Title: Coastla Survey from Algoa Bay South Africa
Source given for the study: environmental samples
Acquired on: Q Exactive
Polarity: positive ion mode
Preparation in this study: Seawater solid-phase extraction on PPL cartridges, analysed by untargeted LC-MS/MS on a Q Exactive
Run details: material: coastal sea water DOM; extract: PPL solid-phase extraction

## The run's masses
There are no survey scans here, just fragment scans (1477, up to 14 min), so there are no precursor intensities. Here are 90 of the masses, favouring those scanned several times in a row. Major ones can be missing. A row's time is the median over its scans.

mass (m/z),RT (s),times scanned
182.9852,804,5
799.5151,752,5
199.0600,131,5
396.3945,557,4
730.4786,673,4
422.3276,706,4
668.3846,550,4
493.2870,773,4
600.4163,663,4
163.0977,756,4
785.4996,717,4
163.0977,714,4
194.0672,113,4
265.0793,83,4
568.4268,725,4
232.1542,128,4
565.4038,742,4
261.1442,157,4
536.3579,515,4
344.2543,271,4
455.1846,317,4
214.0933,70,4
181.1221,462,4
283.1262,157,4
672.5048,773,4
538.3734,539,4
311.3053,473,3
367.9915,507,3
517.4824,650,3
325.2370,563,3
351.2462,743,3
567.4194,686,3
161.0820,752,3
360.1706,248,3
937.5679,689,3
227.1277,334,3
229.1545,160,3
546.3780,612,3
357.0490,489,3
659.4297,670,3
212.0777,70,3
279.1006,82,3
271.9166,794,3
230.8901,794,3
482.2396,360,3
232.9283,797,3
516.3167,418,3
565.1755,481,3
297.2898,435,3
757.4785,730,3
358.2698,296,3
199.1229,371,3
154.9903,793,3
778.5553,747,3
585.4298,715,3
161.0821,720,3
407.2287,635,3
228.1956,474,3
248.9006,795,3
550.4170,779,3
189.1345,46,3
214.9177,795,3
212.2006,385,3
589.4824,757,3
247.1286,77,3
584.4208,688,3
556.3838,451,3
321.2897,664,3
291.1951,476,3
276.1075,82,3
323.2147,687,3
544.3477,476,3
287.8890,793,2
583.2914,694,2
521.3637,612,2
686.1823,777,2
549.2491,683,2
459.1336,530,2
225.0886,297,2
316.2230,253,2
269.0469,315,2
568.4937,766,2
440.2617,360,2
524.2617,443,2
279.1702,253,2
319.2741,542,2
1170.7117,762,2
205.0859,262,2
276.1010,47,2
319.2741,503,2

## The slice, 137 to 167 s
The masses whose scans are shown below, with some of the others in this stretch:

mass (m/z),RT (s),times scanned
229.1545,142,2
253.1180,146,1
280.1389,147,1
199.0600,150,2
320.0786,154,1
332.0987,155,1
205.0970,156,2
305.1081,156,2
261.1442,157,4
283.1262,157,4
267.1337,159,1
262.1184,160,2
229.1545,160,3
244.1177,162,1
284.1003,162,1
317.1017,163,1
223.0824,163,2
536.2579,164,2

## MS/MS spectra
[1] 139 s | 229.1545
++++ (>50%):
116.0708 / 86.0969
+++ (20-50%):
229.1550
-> Ion C11H21N2O3+, likely [M+H]+ of C11H20N2O3; structure open.
Assigned peaks: m/z 229.1550 precursor | m/z 116.0708 C5H10NO2+ | m/z 86.0969 C5H12N+
Possible structures for C11H20N2O3 [M+H]+ (probability): 0.29 H-Ile-Pro-OH, CCC(C)C(N)C(=O)N1CCCC1C(=O)O | 0.17 Leucylproline, CC(C)CC(N)C(=O)N1CCCC1C(=O)O | 0.54 none of these

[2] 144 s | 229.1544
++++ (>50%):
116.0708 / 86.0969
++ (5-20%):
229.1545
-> Ion C11H21N2O3+, likely [M+H]+ of C11H20N2O3; structure open.
Assigned peaks: m/z 229.1545 precursor | m/z 116.0708 C5H10NO2+ | m/z 86.0969 C5H12N+
Possible structures for C11H20N2O3 [M+H]+ (probability): 0.29 H-Ile-Pro-OH, CCC(C)C(N)C(=O)N1CCCC1C(=O)O | 0.17 Leucylproline, CC(C)CC(N)C(=O)N1CCCC1C(=O)O | 0.54 none of these

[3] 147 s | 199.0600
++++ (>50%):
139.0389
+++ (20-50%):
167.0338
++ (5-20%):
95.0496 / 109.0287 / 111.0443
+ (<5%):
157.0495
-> Ion C9H11O5+, likely [M+H]+ of C9H10O5; structure open.
Assigned peaks: m/z 167.0338 C8H7O4+ (loss of CH4O) | m/z 157.0495 C7H9O4+ (loss of C2H2O) | m/z 139.0389 C7H7O3+ (loss of C2H4O2) | m/z 111.0443 C6H7O2+ (loss of C3H4O3) | m/z 109.0287 C6H5O2+ (loss of C3H6O3) | m/z 95.0496 C6H7O+

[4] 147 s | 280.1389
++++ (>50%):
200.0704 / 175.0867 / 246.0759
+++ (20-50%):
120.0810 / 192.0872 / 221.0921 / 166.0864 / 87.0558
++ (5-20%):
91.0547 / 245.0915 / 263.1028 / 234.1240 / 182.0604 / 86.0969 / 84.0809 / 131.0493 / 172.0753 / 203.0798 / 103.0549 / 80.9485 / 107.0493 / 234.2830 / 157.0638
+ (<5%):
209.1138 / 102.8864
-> Ion formula probably C11H22NO7+. The call may need more than this one scan. Much of the strong signal is not assigned to this ion.

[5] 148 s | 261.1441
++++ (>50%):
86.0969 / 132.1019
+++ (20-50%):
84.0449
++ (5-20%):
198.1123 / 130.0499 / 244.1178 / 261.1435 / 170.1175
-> Putatively gamma-Glutamylleucine (C11H20N2O5, [M+H]+): CC(C)CC(N=C(O)CCC(N)C(=O)O)C(=O)O Stereochemistry is not determined.
Assigned peaks: m/z 261.1435 precursor | m/z 244.1178 C11H18NO5+ (loss of NH3) | m/z 198.1123 C10H16NO3+ (loss of CH5NO2) | m/z 170.1175 C9H16NO2+ (loss of C2H5NO3) | m/z 132.1019 C6H14NO2+ | m/z 130.0499 C5H8NO3+ | m/z 86.0969 C5H12N+ | m/z 84.0449 C4H6NO+

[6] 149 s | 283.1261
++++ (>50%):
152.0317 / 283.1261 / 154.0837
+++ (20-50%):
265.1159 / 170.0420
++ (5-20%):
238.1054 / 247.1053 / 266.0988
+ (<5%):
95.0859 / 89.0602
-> Elutes with scan 5, and together they fit one molecule, C11H20N2O5, as [M+H]+ there and [M+Na]+ here. Tentatively gamma-Glutamylleucine, CC(C)CC(NC(=O)CCC(N)C(=O)O)C(=O)O or a related isomer (C11H20N2O5, [M+Na]+). Likely class: Carboxylic acids and derivatives.
Assigned peaks: m/z 283.1261 precursor | m/z 265.1159 C11H18N2NaO4+ (loss of H2O) | m/z 238.1054 C10H17NNaO4+ (loss of CH3NO) | m/z 170.0420 C5H9NNaO4+ | m/z 154.0837 C6H13NNaO2+ | m/z 152.0317 C5H7NNaO3+ | m/z 95.0859 C7H11+ | m/z 89.0602 C4H9O2+
Possible structures for C11H20N2O5 [M+Na]+ (probability): 0.15 gamma-Glutamylleucine, CC(C)CC(NC(=O)CCC(N)C(=O)O)C(=O)O | 0.05 gamma-Glu-Ile, CCC(C)C(NC(=O)CCC(N)C(=O)O)C(=O)O | 0.80 none of these

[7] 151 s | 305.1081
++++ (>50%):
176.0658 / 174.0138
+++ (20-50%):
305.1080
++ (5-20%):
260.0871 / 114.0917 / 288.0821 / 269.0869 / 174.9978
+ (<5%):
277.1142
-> Comes out with scan 5, and the two masses fit one molecule, C11H20N2O5, as [M+H]+ there and [M+2Na-H]+ here. From this scan alone: Losses from the precursor: NH3 to 288.0821, CH3NO to 260.0871, C5H7NO3 to 176.0658. Formula candidates: C12H22N2O3PS+ 0.76. If right, neutral C12H21N2O3PS, [M+H]+.

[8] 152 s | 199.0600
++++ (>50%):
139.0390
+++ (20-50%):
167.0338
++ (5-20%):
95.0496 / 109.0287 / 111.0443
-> Ion C9H11O5+, likely [M+H]+ of C9H10O5; structure open.
Assigned peaks: m/z 167.0338 C8H7O4+ (loss of CH4O) | m/z 139.0390 C7H7O3+ (loss of C2H4O2) | m/z 111.0443 C6H7O2+ (loss of C3H4O3) | m/z 109.0287 C6H5O2+ (loss of C3H6O3) | m/z 95.0496 C6H7O+

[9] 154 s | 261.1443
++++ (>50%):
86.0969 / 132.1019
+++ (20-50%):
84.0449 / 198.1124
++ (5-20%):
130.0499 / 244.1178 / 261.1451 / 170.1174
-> Neutral formula C11H20N2O5 ([M+H]+); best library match gamma-Glutamylleucine, SMILES CC(C)CC(N=C(O)CCC(N)C(=O)O)C(=O)O. Isomers are not excluded.
Assigned peaks: m/z 261.1451 precursor | m/z 244.1178 C11H18NO5+ (loss of NH3) | m/z 198.1124 C10H16NO3+ (loss of CH5NO2) | m/z 170.1174 C9H16NO2+ (loss of C2H5NO3) | m/z 132.1019 C6H14NO2+ | m/z 130.0499 C5H8NO3+ | m/z 86.0969 C5H12N+ | m/z 84.0449 C4H6NO+

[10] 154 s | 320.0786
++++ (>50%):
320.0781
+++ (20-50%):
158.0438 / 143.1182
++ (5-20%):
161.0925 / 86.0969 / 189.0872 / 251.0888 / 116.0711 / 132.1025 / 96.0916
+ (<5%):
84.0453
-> [M+Na]+ of C11H15N5O3S, probably 5'-methylthioadenosine, CSCC1OC(n2cnc3c(N)ncnc32)C(O)C1O. This ion alone may not settle the call.
Assigned peaks: m/z 320.0781 precursor | m/z 189.0872 C8H12N3NaO+• | m/z 161.0925 C6H13N2O3+ | m/z 158.0438 C5H5N5Na+ | m/z 116.0711 C5H10NO2+ | m/z 86.0969 C5H12N+ | m/z 84.0453 C4H6NO+

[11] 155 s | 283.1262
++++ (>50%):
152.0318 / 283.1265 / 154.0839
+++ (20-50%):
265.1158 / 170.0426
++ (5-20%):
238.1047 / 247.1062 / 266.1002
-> Appears at about the same time as scan 5, and the two masses fit one molecule, C11H20N2O5, as [M+H]+ there and [M+Na]+ here. Tentatively gamma-Glutamylleucine, CC(C)CC(NC(=O)CCC(N)C(=O)O)C(=O)O or a related isomer (C11H20N2O5, [M+Na]+).
Assigned peaks: m/z 283.1265 precursor | m/z 266.1002 C11H17NNaO5+ (loss of NH3) | m/z 265.1158 C11H18N2NaO4+ (loss of H2O) | m/z 238.1047 C10H17NNaO4+ (loss of CH3NO) | m/z 170.0426 C5H9NNaO4+ | m/z 154.0839 C6H13NNaO2+ | m/z 152.0318 C5H7NNaO3+
Possible structures for C11H20N2O5 [M+Na]+ (probability): 0.15 gamma-Glutamylleucine, CC(C)CC(NC(=O)CCC(N)C(=O)O)C(=O)O | 0.05 gamma-Glu-Ile, CCC(C)C(NC(=O)CCC(N)C(=O)O)C(=O)O | 0.80 none of these

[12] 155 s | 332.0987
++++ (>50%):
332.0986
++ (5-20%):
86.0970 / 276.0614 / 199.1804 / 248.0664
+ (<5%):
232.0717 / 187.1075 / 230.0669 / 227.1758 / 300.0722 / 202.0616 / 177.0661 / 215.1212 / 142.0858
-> Losses from the precursor: CH4O to 300.0722. Low-mass fragments fit 86.0970 C5H12N+.

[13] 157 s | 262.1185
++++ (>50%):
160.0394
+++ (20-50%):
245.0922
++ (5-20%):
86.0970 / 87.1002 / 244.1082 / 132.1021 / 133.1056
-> Ion C13H16N3O3+, likely [M+H]+ of C13H15N3O3; structure open.
Assigned peaks: m/z 245.0922 C13H13N2O3+ (loss of NH3) | m/z 244.1082 C13H14N3O2+ (loss of H2O) | m/z 160.0394 C9H6NO2+ | m/z 86.0970 C5H12N+

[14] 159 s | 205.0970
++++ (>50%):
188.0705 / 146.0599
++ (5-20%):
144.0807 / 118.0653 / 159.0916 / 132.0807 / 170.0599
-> Putatively Tryptophan (C11H12N2O2, [M+H]+): NC(Cc1c[nH]c2ccccc12)C(=O)O Ambiguous: O=C(O)CNCc1c[nH]c2ccccc12 fits too.
Assigned peaks: m/z 188.0705 C11H10NO2+ (loss of NH3) | m/z 170.0599 C11H8NO+ (loss of H2O + NH3) | m/z 159.0916 C10H11N2+ (loss of CH2O2) | m/z 146.0599 C9H8NO+ (loss of C2H5NO) | m/z 144.0807 C10H10N+ (loss of CH3NO2) | m/z 132.0807 C9H10N+ (loss of C2H3NO2) | m/z 118.0653 C8H8N+ (loss of C3H5NO2)

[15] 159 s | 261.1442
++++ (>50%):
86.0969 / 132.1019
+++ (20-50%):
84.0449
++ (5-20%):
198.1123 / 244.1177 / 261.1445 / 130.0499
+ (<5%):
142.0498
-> Level 2: gamma-Glutamylleucine | C11H20N2O5 | [M+H]+ | CC(C)CC(N=C(O)CCC(N)C(=O)O)C(=O)O Stereochemistry is not determined.
Assigned peaks: m/z 261.1445 precursor | m/z 244.1177 C11H18NO5+ (loss of NH3) | m/z 198.1123 C10H16NO3+ (loss of CH5NO2) | m/z 142.0498 C6H8NO3+ | m/z 132.1019 C6H14NO2+ | m/z 130.0499 C5H8NO3+ | m/z 86.0969 C5H12N+ | m/z 84.0449 C4H6NO+

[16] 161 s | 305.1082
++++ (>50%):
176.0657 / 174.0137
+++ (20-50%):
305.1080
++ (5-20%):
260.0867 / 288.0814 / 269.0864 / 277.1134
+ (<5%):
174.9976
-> This mass peaks at the same time as that of scan 5, and together they fit one molecule, C11H20N2O5, as [M+H]+ there and [M+2Na-H]+ here. Going by this scan only: Losses from the precursor: NH3 to 288.0814, CH3NO to 260.0867, C5H7NO3 to 176.0657. Formula candidates: C12H22N2O3PS+ 0.89; C13H22ClN2O2S+ 0.11. If right, neutral C12H21N2O3PS, [M+H]+.

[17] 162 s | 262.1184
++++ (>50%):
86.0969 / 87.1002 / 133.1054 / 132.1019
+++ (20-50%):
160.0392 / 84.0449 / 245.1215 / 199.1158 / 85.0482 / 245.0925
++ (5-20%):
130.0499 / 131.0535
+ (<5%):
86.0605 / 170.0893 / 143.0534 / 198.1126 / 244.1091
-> Tentatively Glycyl-tryptophan, NCC(=O)NC(Cc1c[nH]c2ccccc12)C(=O)O or a related isomer (C13H15N3O3, [M+H]+).

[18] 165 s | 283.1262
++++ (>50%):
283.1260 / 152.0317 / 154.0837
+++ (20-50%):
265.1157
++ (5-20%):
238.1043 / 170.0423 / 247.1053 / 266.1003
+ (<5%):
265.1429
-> This mass peaks at the same time as that of scan 5, and together they fit one molecule, C11H20N2O5, as [M+H]+ there and [M+Na]+ here. Tentatively gamma-Glutamylleucine, CC(C)CC(NC(=O)CCC(N)C(=O)O)C(=O)O or a related isomer (C11H20N2O5, [M+Na]+).
Assigned peaks: m/z 283.1260 precursor | m/z 266.1003 C11H17NNaO5+ (loss of NH3) | m/z 265.1157 C11H18N2NaO4+ (loss of H2O) | m/z 238.1043 C10H17NNaO4+ (loss of CH3NO) | m/z 170.0423 C5H9NNaO4+ | m/z 154.0837 C6H13NNaO2+ | m/z 152.0317 C5H7NNaO3+
Possible structures for C11H20N2O5 [M+Na]+ (probability): 0.15 gamma-Glutamylleucine, CC(C)CC(NC(=O)CCC(N)C(=O)O)C(=O)O | 0.05 gamma-Glu-Ile, CCC(C)C(NC(=O)CCC(N)C(=O)O)C(=O)O | 0.80 none of these

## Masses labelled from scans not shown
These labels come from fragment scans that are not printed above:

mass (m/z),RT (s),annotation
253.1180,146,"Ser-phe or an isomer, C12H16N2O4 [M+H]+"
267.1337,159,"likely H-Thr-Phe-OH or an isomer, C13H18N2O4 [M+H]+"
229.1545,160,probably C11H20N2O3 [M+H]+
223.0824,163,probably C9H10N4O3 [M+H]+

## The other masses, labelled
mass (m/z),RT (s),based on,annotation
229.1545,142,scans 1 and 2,probably C11H20N2O3 [M+H]+
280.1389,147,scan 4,tentatively C11H22NO7+ (the spectrum may be mixed)
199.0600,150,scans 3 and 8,probably C9H10O5 [M+H]+
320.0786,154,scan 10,"likely 5'-methylthioadenosine, C11H15N5O3S [M+Na]+"
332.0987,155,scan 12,unknown
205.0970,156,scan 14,"putatively Tryptophan or an isomer, C11H12N2O2 [M+H]+"
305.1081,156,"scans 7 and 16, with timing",probably [M+2Na-H]+ of the molecule that gives 261.1442 (putatively gamma-Glutamylleucine or an isomer)
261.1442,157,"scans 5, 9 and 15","putatively gamma-Glutamylleucine or an isomer, C11H20N2O5 [M+H]+"
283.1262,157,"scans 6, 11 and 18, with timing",probably [M+Na]+ of the molecule that gives 261.1442 (putatively gamma-Glutamylleucine or an isomer)
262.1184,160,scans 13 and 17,"tentatively Glycyl-tryptophan or an isomer, C13H15N3O3 [M+H]+"
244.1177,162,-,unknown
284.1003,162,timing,probably [M+Na]+ of the molecule that gives 262.1184 (tentatively Glycyl-tryptophan or an isomer)
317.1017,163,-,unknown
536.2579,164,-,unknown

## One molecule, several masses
- At 157 s, 3 masses probably come from one molecule, putatively gamma-Glutamylleucine or an isomer (C11H20N2O5): 261.1442 [M+H]+, 283.1262 [M+Na]+ and 305.1081 [M+2Na-H]+.
- At 160 s, 2 masses probably come from one molecule, tentatively Glycyl-tryptophan or an isomer (C13H15N3O3): 262.1184 [M+H]+ and 284.1003 [M+Na]+.